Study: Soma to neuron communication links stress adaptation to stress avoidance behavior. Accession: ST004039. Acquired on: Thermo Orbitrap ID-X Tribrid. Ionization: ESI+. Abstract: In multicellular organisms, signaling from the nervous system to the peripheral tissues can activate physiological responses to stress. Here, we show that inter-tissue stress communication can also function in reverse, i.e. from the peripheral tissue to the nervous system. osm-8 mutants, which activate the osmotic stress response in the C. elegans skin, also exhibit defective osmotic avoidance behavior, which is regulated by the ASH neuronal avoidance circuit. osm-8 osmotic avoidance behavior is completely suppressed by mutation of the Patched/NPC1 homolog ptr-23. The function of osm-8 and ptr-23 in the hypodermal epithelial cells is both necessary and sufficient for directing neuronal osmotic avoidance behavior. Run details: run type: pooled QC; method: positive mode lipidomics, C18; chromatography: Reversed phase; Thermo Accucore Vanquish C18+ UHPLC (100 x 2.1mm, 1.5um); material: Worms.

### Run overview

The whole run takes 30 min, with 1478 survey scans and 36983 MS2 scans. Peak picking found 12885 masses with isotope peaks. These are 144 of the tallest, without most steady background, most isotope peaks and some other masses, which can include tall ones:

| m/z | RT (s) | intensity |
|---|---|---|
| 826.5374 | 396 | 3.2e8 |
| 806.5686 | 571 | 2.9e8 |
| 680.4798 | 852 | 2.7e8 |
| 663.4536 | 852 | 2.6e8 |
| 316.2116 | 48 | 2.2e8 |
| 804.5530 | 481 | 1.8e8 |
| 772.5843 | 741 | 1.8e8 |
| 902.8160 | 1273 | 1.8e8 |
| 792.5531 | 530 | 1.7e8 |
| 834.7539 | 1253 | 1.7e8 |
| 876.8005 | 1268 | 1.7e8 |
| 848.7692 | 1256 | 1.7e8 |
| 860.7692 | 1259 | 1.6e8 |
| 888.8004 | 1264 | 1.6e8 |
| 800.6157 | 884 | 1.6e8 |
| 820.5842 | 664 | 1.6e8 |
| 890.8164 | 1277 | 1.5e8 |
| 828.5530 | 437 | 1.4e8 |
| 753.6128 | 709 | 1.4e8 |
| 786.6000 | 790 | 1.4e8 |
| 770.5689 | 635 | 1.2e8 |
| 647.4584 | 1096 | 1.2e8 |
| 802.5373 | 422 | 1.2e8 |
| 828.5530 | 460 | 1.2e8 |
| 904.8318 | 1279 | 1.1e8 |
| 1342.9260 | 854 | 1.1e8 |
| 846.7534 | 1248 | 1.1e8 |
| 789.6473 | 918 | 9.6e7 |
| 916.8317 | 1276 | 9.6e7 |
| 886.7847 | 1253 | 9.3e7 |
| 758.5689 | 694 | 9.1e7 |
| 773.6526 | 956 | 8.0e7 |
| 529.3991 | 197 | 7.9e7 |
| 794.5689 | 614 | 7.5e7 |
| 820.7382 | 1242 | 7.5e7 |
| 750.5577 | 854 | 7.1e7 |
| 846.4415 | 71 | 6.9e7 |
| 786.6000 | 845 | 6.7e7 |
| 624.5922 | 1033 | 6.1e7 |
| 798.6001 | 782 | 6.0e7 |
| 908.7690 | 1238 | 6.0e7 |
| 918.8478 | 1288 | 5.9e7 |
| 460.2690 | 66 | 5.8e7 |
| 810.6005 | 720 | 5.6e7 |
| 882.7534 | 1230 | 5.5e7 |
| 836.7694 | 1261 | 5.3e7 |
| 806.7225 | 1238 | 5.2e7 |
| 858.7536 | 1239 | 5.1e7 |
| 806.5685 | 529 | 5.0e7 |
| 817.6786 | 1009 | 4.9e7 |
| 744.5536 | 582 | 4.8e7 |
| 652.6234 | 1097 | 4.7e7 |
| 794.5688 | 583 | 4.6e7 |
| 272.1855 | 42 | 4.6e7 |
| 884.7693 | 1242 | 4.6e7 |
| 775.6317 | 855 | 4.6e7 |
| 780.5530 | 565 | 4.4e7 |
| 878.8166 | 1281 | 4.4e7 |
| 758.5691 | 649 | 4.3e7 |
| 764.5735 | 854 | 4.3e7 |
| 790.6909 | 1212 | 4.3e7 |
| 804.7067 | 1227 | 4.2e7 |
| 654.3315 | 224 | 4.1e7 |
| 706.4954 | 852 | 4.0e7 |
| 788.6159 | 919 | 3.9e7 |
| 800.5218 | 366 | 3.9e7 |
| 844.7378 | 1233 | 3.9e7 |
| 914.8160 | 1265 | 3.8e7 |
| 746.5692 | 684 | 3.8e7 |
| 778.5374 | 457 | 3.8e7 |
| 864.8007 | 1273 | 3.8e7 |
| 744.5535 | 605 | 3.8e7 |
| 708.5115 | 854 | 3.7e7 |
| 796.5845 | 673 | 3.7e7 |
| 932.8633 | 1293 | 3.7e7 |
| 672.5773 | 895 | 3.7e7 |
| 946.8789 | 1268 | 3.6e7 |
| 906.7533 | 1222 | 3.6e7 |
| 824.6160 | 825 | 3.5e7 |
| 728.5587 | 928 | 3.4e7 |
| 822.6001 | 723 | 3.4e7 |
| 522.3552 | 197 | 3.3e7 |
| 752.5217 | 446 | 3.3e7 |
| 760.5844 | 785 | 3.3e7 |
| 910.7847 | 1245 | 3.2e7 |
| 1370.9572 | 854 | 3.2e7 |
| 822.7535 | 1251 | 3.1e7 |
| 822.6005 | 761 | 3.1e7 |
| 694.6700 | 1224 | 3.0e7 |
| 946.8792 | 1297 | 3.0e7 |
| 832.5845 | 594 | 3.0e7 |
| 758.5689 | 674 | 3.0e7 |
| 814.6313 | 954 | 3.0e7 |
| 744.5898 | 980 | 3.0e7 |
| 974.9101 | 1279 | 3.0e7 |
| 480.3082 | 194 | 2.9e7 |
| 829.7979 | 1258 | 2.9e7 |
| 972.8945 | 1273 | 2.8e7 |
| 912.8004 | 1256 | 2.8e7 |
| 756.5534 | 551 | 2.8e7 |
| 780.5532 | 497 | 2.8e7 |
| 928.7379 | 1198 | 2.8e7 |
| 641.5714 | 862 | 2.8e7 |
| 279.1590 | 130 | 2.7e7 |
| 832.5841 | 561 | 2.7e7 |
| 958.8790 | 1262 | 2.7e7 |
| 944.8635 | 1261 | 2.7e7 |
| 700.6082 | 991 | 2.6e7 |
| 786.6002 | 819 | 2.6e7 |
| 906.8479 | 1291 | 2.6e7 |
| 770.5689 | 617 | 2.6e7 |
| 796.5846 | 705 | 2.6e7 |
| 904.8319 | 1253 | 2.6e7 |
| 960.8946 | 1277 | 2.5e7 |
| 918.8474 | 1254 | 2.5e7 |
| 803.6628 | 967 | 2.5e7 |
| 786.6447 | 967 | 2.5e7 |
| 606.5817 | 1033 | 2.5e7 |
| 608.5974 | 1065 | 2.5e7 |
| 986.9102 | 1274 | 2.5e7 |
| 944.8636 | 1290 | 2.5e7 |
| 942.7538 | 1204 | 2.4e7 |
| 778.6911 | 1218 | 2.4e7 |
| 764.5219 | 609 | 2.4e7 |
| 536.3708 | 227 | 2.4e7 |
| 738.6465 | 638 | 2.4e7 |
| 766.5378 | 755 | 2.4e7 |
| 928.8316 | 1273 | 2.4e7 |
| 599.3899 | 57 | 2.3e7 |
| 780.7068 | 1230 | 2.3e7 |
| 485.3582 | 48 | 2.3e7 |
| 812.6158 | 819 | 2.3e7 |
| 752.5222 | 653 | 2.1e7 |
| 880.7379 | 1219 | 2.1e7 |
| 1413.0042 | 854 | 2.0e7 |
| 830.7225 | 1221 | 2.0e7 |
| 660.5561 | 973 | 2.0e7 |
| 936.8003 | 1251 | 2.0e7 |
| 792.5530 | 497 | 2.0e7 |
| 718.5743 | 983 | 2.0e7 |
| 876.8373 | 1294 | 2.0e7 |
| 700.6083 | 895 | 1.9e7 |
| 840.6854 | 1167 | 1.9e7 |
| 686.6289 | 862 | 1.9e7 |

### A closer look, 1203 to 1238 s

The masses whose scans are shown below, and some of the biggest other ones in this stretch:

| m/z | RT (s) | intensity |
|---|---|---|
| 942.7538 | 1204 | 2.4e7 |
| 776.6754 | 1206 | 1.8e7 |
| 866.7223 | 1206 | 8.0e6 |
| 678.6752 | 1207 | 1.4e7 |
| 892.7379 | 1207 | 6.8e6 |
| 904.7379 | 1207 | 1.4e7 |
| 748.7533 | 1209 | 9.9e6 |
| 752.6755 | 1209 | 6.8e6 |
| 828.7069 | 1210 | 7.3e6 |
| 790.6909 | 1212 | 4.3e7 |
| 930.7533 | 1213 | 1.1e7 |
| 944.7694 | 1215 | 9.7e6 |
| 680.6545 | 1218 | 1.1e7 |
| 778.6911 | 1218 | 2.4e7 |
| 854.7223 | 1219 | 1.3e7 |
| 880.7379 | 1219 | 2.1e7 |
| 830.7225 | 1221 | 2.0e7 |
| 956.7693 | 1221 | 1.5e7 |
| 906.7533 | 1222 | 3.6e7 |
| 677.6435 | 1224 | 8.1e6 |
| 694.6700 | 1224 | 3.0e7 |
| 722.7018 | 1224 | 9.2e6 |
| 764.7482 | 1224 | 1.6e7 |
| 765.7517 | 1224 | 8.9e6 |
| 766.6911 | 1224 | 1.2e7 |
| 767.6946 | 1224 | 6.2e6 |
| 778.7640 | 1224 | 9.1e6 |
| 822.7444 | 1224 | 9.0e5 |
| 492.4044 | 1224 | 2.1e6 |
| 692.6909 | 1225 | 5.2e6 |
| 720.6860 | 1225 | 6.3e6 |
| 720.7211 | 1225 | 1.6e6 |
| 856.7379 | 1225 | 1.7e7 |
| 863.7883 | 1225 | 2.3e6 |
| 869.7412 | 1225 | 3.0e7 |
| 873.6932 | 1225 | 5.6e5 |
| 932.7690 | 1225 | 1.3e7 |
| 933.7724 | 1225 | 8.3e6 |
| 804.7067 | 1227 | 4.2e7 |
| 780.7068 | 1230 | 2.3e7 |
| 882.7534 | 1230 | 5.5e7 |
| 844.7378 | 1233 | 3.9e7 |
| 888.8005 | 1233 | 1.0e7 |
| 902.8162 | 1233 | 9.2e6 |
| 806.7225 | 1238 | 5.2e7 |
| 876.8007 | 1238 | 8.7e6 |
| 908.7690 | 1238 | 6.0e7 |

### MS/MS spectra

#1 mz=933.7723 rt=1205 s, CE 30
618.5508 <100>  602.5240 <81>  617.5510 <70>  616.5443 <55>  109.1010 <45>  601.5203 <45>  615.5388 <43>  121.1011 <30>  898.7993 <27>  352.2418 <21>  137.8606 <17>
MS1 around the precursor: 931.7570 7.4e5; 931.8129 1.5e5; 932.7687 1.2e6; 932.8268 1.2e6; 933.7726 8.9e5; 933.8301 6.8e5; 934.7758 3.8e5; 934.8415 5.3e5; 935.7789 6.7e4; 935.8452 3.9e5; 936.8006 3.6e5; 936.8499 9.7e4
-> Best ion formula, uncertain: C60H102NO6+. What was isolated is the M+1 isotope of that ion. Confidence 0.77.

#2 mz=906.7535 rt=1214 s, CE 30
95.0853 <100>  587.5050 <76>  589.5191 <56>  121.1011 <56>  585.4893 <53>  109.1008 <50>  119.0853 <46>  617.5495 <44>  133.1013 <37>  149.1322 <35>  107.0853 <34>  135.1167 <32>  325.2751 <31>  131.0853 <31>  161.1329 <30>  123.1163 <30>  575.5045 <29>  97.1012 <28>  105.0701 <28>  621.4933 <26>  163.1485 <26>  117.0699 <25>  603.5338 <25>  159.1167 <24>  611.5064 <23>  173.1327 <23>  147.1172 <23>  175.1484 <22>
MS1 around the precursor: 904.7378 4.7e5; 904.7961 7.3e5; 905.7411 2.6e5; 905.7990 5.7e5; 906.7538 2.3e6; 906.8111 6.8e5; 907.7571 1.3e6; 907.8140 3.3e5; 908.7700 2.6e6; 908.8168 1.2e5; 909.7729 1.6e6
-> Composition C58H100NO6+; not identified further. Confidence 0.99.
Peak assignments: 621.4933 C37H67NO6+• | 617.5495 C40H73O4+ | 603.5338 C39H71O4+ | 589.5191 C38H69O4+ | 587.5050 C41H65NO+• | 585.4893 C41H63NO+• | 575.5045 C40H65NO+• | 325.2751 C23H35N+• | 175.1484 C13H19+ | 173.1327 C13H17+ | 163.1485 C12H19+ | 161.1329 C12H17+ | 159.1167 C12H15+ | 149.1322 C11H17+ | 147.1172 C11H15+ | 135.1167 C10H15+ | 133.1013 C10H13+ | 131.0853 C10H11+ | 123.1163 C9H15+ | 121.1011 C9H13+ | 119.0853 C9H11+ | 117.0699 C9H9+ | 109.1008 C8H13+ | 107.0853 C8H11+ | 105.0701 C8H9+ | 97.1012 C7H13+ | 95.0853 C7H11+

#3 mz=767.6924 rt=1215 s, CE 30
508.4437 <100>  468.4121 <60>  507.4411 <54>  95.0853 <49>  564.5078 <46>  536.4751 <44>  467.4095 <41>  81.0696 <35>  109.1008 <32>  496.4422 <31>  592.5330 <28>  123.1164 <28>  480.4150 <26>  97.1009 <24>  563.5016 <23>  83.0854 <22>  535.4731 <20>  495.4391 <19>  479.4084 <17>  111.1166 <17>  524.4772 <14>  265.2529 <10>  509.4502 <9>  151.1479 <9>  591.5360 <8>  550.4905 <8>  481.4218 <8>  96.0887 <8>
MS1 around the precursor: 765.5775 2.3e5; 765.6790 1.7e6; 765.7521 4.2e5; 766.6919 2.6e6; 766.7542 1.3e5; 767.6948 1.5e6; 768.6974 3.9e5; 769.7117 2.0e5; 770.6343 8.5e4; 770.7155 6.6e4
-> Composition C47H92NO6+; not identified further. What was isolated is the M+1 isotope of that ion. Confidence 0.94.

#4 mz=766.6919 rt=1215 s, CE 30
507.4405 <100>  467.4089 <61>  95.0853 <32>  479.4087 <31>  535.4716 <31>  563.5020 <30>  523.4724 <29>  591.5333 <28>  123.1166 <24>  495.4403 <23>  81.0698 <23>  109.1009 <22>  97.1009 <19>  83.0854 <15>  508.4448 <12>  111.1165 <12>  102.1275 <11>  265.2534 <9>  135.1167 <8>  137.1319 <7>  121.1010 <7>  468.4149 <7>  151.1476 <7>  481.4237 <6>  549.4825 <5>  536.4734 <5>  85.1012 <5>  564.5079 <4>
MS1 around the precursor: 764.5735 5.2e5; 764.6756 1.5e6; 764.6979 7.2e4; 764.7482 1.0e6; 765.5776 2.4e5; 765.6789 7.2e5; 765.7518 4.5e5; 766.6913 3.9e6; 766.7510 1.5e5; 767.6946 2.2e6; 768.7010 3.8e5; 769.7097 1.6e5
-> Composition C47H92NO6+; not identified further. Confidence 1.00. Class: Glycerolipids.
Peak assignments: 591.5333 C38H71O4+ (loss of C9H21NO2) | 563.5020 C36H67O4+ | 535.4716 C34H63O4+ | 523.4724 C33H63O4+ | 507.4405 C32H59O4+ | 495.4403 C31H59O4+ | 481.4237 C30H57O4+ | 479.4087 C30H55O4+ | 467.4089 C29H55O4+ | 151.1476 C11H19+ | 137.1319 C10H17+ | 135.1167 C10H15+ | 123.1166 C9H15+ | 121.1010 C9H13+ | 111.1165 C8H15+ | 109.1009 C8H13+ | 97.1009 C7H13+ | 95.0853 C7H11+ | 85.1012 C6H13+ | 83.0854 C6H11+ | 81.0698 C6H9+

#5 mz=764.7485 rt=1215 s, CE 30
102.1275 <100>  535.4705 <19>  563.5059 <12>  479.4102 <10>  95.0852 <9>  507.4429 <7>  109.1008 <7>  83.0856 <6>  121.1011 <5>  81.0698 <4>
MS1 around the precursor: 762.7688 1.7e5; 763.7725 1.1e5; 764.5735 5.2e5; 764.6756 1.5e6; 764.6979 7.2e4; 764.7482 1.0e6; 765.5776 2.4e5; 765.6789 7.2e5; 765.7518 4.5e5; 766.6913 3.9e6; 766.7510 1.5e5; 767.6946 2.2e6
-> Best ion formula, uncertain: C49H98NO4+. Confidence 0.52. The spectrum may be mixed.
Peak assignments: 121.1011 C9H13+ | 109.1008 C8H13+ | 95.0852 C7H11+ | 83.0856 C6H11+ | 81.0698 C6H9+

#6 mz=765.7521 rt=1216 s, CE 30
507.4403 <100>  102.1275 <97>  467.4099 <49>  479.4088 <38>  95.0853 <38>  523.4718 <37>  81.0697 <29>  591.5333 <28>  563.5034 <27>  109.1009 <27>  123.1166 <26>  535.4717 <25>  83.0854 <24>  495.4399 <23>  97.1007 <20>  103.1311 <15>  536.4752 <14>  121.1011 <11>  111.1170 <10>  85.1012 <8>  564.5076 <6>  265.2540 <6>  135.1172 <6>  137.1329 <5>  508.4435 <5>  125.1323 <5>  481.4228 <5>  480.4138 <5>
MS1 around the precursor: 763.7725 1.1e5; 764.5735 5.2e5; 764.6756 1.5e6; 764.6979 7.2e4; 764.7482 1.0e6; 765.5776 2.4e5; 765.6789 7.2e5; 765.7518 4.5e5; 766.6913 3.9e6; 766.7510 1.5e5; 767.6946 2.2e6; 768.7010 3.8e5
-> Small ions: 125.1323 C9H17+, 123.1166 C9H15+, 121.1011 C9H13+, 111.1170 C8H15+, 109.1009 C8H13+, 102.1275 C6H16N+, 97.1007 C7H13+, 95.0853 C7H11+, 85.1012 C6H13+, 83.0854 C6H11+, 81.0697 C6H9+. The spectrum may be mixed.

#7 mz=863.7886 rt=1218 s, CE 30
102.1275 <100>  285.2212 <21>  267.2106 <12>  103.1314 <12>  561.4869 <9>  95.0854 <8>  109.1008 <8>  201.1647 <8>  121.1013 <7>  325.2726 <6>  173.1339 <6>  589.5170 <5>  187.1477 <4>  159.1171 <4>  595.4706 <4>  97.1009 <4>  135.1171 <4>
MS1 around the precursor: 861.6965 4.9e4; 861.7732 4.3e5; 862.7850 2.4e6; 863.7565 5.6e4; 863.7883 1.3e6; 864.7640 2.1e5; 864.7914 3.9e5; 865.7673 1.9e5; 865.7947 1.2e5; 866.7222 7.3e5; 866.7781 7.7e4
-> Composition C54H104NO6+; not identified further. What was isolated is the M+1 isotope of that ion. Confidence 0.91.

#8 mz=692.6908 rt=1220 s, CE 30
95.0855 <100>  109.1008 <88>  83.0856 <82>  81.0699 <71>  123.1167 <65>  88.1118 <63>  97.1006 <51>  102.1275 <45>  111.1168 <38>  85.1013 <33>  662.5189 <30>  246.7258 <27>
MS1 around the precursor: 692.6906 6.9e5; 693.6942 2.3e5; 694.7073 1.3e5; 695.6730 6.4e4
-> Best ion formula, uncertain: C45H90NO3+. Confidence 0.71.
Peak assignments: 123.1167 C9H15+ | 111.1168 C8H15+ | 109.1008 C8H13+ | 97.1006 C7H13+ | 95.0855 C7H11+ | 85.1013 C6H13+ | 83.0856 C6H11+ | 81.0699 C6H9+

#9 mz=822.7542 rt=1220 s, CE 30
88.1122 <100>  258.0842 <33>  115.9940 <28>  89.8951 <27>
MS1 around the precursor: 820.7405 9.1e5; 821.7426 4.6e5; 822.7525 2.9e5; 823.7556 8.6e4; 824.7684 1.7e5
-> Composition C51H100NO6+; not identified further. Confidence 0.94.

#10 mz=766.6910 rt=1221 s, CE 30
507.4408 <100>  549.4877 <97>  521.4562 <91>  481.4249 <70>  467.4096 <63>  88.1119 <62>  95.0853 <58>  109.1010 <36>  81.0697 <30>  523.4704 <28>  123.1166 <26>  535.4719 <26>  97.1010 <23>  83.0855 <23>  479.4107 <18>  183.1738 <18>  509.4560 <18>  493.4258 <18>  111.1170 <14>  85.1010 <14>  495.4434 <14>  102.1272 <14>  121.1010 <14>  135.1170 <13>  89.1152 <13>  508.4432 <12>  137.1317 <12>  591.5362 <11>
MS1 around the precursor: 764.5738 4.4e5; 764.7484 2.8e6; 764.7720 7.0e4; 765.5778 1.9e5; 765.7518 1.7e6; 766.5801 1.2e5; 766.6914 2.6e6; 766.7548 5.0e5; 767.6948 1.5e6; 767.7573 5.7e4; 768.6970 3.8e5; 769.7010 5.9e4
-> Composition C47H92NO6+; not identified further. Confidence 1.00.
Peak assignments: 549.4877 C35H65O4+ | 535.4719 C34H63O4+ | 523.4704 C33H63O4+ | 521.4562 C33H61O4+ | 509.4560 C32H61O4+ | 507.4408 C32H59O4+ | 481.4249 C30H57O4+ | 467.4096 C29H55O4+ | 183.1738 C12H23O+ | 137.1317 C10H17+ | 135.1170 C10H15+ | 123.1166 C9H15+ | 121.1010 C9H13+ | 111.1170 C8H15+ | 109.1010 C8H13+ | 97.1010 C7H13+ | 95.0853 C7H11+ | 85.1010 C6H13+ | 83.0855 C6H11+ | 81.0697 C6H9+

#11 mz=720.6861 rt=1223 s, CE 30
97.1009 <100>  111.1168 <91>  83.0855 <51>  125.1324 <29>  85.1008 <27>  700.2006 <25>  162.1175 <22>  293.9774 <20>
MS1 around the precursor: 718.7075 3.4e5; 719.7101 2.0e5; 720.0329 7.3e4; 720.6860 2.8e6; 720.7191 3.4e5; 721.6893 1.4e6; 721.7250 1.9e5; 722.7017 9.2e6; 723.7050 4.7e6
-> Composition C46H90NO4+; not identified further. Confidence 0.95.
Peak assignments: 125.1324 C9H17+ | 111.1168 C8H15+ | 97.1009 C7H13+ | 85.1008 C6H13+ | 83.0855 C6H11+

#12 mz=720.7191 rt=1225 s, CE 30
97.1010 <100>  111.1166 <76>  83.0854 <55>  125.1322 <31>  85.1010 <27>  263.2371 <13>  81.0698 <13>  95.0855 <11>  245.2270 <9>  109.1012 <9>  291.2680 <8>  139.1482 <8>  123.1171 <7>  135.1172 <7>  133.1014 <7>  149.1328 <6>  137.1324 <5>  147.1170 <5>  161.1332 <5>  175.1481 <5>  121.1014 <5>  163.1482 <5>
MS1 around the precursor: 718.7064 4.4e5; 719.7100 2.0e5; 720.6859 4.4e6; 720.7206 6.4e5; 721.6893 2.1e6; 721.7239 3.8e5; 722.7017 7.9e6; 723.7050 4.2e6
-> Small ions: 147.1170 C11H15+, 139.1482 C10H19+, 137.1324 C10H17+, 125.1322 C9H17+, 111.1166 C8H15+, 109.1012 C8H13+, 97.1010 C7H13+, 95.0855 C7H11+, 85.1010 C6H13+, 83.0854 C6H11+, 81.0698 C6H9+. The spectrum may be mixed.

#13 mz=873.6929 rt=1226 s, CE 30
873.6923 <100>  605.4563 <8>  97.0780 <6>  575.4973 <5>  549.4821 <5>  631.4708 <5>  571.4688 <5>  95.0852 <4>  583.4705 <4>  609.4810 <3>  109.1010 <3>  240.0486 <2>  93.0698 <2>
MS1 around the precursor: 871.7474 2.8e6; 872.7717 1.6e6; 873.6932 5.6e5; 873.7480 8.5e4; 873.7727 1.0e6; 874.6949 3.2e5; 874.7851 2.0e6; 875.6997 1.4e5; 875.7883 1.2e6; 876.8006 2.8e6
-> Best ion formula, uncertain: C55H94NaO6+. Another ion of the same compound would help confirm this. The spectrum may be mixed.

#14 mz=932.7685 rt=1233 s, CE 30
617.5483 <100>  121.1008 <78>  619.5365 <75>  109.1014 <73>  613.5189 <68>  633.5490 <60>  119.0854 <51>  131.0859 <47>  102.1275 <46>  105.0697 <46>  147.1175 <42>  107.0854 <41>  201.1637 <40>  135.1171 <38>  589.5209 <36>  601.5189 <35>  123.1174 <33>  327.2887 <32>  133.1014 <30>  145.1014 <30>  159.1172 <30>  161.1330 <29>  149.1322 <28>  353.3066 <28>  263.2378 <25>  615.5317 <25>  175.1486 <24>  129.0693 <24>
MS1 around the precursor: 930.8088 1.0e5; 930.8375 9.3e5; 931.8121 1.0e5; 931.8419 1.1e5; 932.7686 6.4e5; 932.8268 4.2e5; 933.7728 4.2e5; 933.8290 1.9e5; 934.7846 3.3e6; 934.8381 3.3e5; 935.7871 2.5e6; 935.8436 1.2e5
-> Best ion formula, uncertain: C60H102NO6+. Confidence 0.76.
Peak assignments: 617.5483 C40H73O4+ | 615.5317 C40H71O4+ | 613.5189 C40H69O4+ | 601.5189 C39H69O4+ | 589.5209 C41H67NO+• | 353.3066 C25H39N+• | 327.2887 C20H39O3+ | 201.1637 C15H21+ | 175.1486 C13H19+ | 161.1330 C12H17+ | 159.1172 C12H15+ | 149.1322 C11H17+ | 147.1175 C11H15+ | 145.1014 C11H13+ | 135.1171 C10H15+ | 133.1014 C10H13+ | 131.0859 C10H11+ | 129.0693 C10H9+ | 123.1174 C9H15+ | 121.1008 C9H13+ | 119.0854 C9H11+ | 109.1014 C8H13+ | 107.0854 C8H11+ | 105.0697 C8H9+

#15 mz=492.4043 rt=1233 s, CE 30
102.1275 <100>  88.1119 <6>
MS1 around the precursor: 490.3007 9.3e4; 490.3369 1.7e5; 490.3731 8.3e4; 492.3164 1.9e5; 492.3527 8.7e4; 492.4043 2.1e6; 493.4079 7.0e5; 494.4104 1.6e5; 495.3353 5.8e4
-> Best ion formula, uncertain: C30H54NO4+. Confidence 0.65.
Peak assignments: 102.1275 C6H16N+ | 88.1119 C5H14N+

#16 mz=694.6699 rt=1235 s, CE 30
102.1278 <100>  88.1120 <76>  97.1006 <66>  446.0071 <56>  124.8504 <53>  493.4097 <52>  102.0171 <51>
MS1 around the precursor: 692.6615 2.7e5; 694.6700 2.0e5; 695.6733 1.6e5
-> Composition C44H88NO4+; not identified further. This scan alone may not settle the call. Confidence 0.97.
Peak assignments: 97.1006 C7H13+

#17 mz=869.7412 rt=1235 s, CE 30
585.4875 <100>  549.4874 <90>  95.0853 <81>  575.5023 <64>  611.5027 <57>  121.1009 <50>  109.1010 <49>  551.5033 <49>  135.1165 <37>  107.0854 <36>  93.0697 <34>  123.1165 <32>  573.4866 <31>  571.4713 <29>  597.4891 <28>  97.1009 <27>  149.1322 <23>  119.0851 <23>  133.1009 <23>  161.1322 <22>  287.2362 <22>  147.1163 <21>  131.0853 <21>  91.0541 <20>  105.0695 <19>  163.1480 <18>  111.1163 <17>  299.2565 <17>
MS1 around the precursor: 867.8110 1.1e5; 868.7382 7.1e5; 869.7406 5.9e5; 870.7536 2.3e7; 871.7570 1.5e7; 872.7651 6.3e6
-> Best ion formula, uncertain: C55H98NO6+.

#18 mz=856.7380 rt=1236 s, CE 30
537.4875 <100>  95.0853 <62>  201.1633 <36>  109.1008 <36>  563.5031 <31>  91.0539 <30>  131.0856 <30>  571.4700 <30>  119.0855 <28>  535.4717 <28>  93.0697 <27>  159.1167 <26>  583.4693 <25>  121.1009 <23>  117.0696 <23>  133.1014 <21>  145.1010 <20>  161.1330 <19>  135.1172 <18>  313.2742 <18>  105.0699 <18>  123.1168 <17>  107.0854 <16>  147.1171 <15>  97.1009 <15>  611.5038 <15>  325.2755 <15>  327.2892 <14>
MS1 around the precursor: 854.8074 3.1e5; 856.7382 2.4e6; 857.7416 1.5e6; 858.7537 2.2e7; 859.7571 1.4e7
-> Best ion formula, uncertain: C54H98NO6+.
Peak assignments: 611.5038 C40H67O4+ | 583.4693 C38H63O4+ | 571.4700 C37H63O4+ | 563.5031 C36H67O4+ | 537.4875 C34H65O4+ | 535.4717 C34H63O4+ | 327.2892 C20H39O3+ | 325.2755 C23H35N+• | 201.1633 C15H21+ | 161.1330 C12H17+ | 159.1167 C12H15+ | 147.1171 C11H15+ | 145.1010 C11H13+ | 135.1172 C10H15+ | 133.1014 C10H13+ | 131.0856 C10H11+ | 123.1168 C9H15+ | 121.1009 C9H13+ | 119.0855 C9H11+ | 117.0696 C9H9+ | 109.1008 C8H13+ | 107.0854 C8H11+ | 105.0699 C8H9+ | 97.1009 C7H13+ | 95.0853 C7H11+ | 93.0697 C7H9+ | 91.0539 C7H7+

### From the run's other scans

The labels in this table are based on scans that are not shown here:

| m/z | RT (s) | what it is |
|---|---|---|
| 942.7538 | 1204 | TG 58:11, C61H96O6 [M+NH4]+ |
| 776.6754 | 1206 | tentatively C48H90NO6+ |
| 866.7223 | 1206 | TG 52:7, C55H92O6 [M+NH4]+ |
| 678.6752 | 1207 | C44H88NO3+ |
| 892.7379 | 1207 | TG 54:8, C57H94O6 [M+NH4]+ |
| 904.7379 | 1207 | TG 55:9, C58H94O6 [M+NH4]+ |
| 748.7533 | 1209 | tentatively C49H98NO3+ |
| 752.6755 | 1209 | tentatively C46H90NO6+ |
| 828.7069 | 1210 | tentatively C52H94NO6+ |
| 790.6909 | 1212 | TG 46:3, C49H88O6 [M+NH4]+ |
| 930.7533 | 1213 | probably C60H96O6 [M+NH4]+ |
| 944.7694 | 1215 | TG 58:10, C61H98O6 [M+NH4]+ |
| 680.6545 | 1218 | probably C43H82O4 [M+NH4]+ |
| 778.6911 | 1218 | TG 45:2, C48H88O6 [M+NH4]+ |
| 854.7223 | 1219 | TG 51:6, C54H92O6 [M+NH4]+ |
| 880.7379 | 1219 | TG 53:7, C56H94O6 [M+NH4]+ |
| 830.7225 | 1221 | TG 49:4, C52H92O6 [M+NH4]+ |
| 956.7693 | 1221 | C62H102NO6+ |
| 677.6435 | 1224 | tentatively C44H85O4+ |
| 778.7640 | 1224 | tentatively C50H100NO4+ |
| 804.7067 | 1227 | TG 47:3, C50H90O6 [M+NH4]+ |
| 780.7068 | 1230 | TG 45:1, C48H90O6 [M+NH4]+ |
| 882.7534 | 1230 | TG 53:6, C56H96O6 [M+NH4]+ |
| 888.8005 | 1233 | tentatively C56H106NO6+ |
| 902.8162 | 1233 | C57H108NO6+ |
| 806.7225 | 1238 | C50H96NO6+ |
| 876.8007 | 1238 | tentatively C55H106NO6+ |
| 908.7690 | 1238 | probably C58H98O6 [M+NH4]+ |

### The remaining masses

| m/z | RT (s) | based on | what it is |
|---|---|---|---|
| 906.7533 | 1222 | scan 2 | C58H100NO6+ |
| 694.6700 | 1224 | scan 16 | probably C44H88NO4+ |
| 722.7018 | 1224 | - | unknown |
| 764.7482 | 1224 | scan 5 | tentatively C49H98NO4+ (the spectrum may be mixed) |
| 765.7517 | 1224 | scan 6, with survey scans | probably an isotope peak of 764.7482 |
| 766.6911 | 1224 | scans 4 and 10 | C47H92NO6+ |
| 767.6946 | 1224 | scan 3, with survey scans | probably an isotope peak of 766.6911 |
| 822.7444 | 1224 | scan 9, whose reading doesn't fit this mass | unknown |
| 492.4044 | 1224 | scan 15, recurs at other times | tentatively C30H54NO4+ (perhaps background, or a peak's tail) |
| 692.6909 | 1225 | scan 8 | tentatively C45H90NO3+ |
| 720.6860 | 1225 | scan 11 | C46H90NO4+ |
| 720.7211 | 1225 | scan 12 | unknown |
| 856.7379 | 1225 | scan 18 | tentatively C54H98NO6+ |
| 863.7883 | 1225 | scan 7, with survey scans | probably an isotope peak of 862.7850 |
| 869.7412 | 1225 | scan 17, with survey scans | probably an isotope peak of 868.7377 |
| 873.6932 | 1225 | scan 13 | tentatively C55H94NaO6+ (the spectrum may be mixed) |
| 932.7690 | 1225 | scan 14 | tentatively C60H102NO6+ |
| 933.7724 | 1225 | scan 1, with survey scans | probably an isotope peak of 932.7690 |
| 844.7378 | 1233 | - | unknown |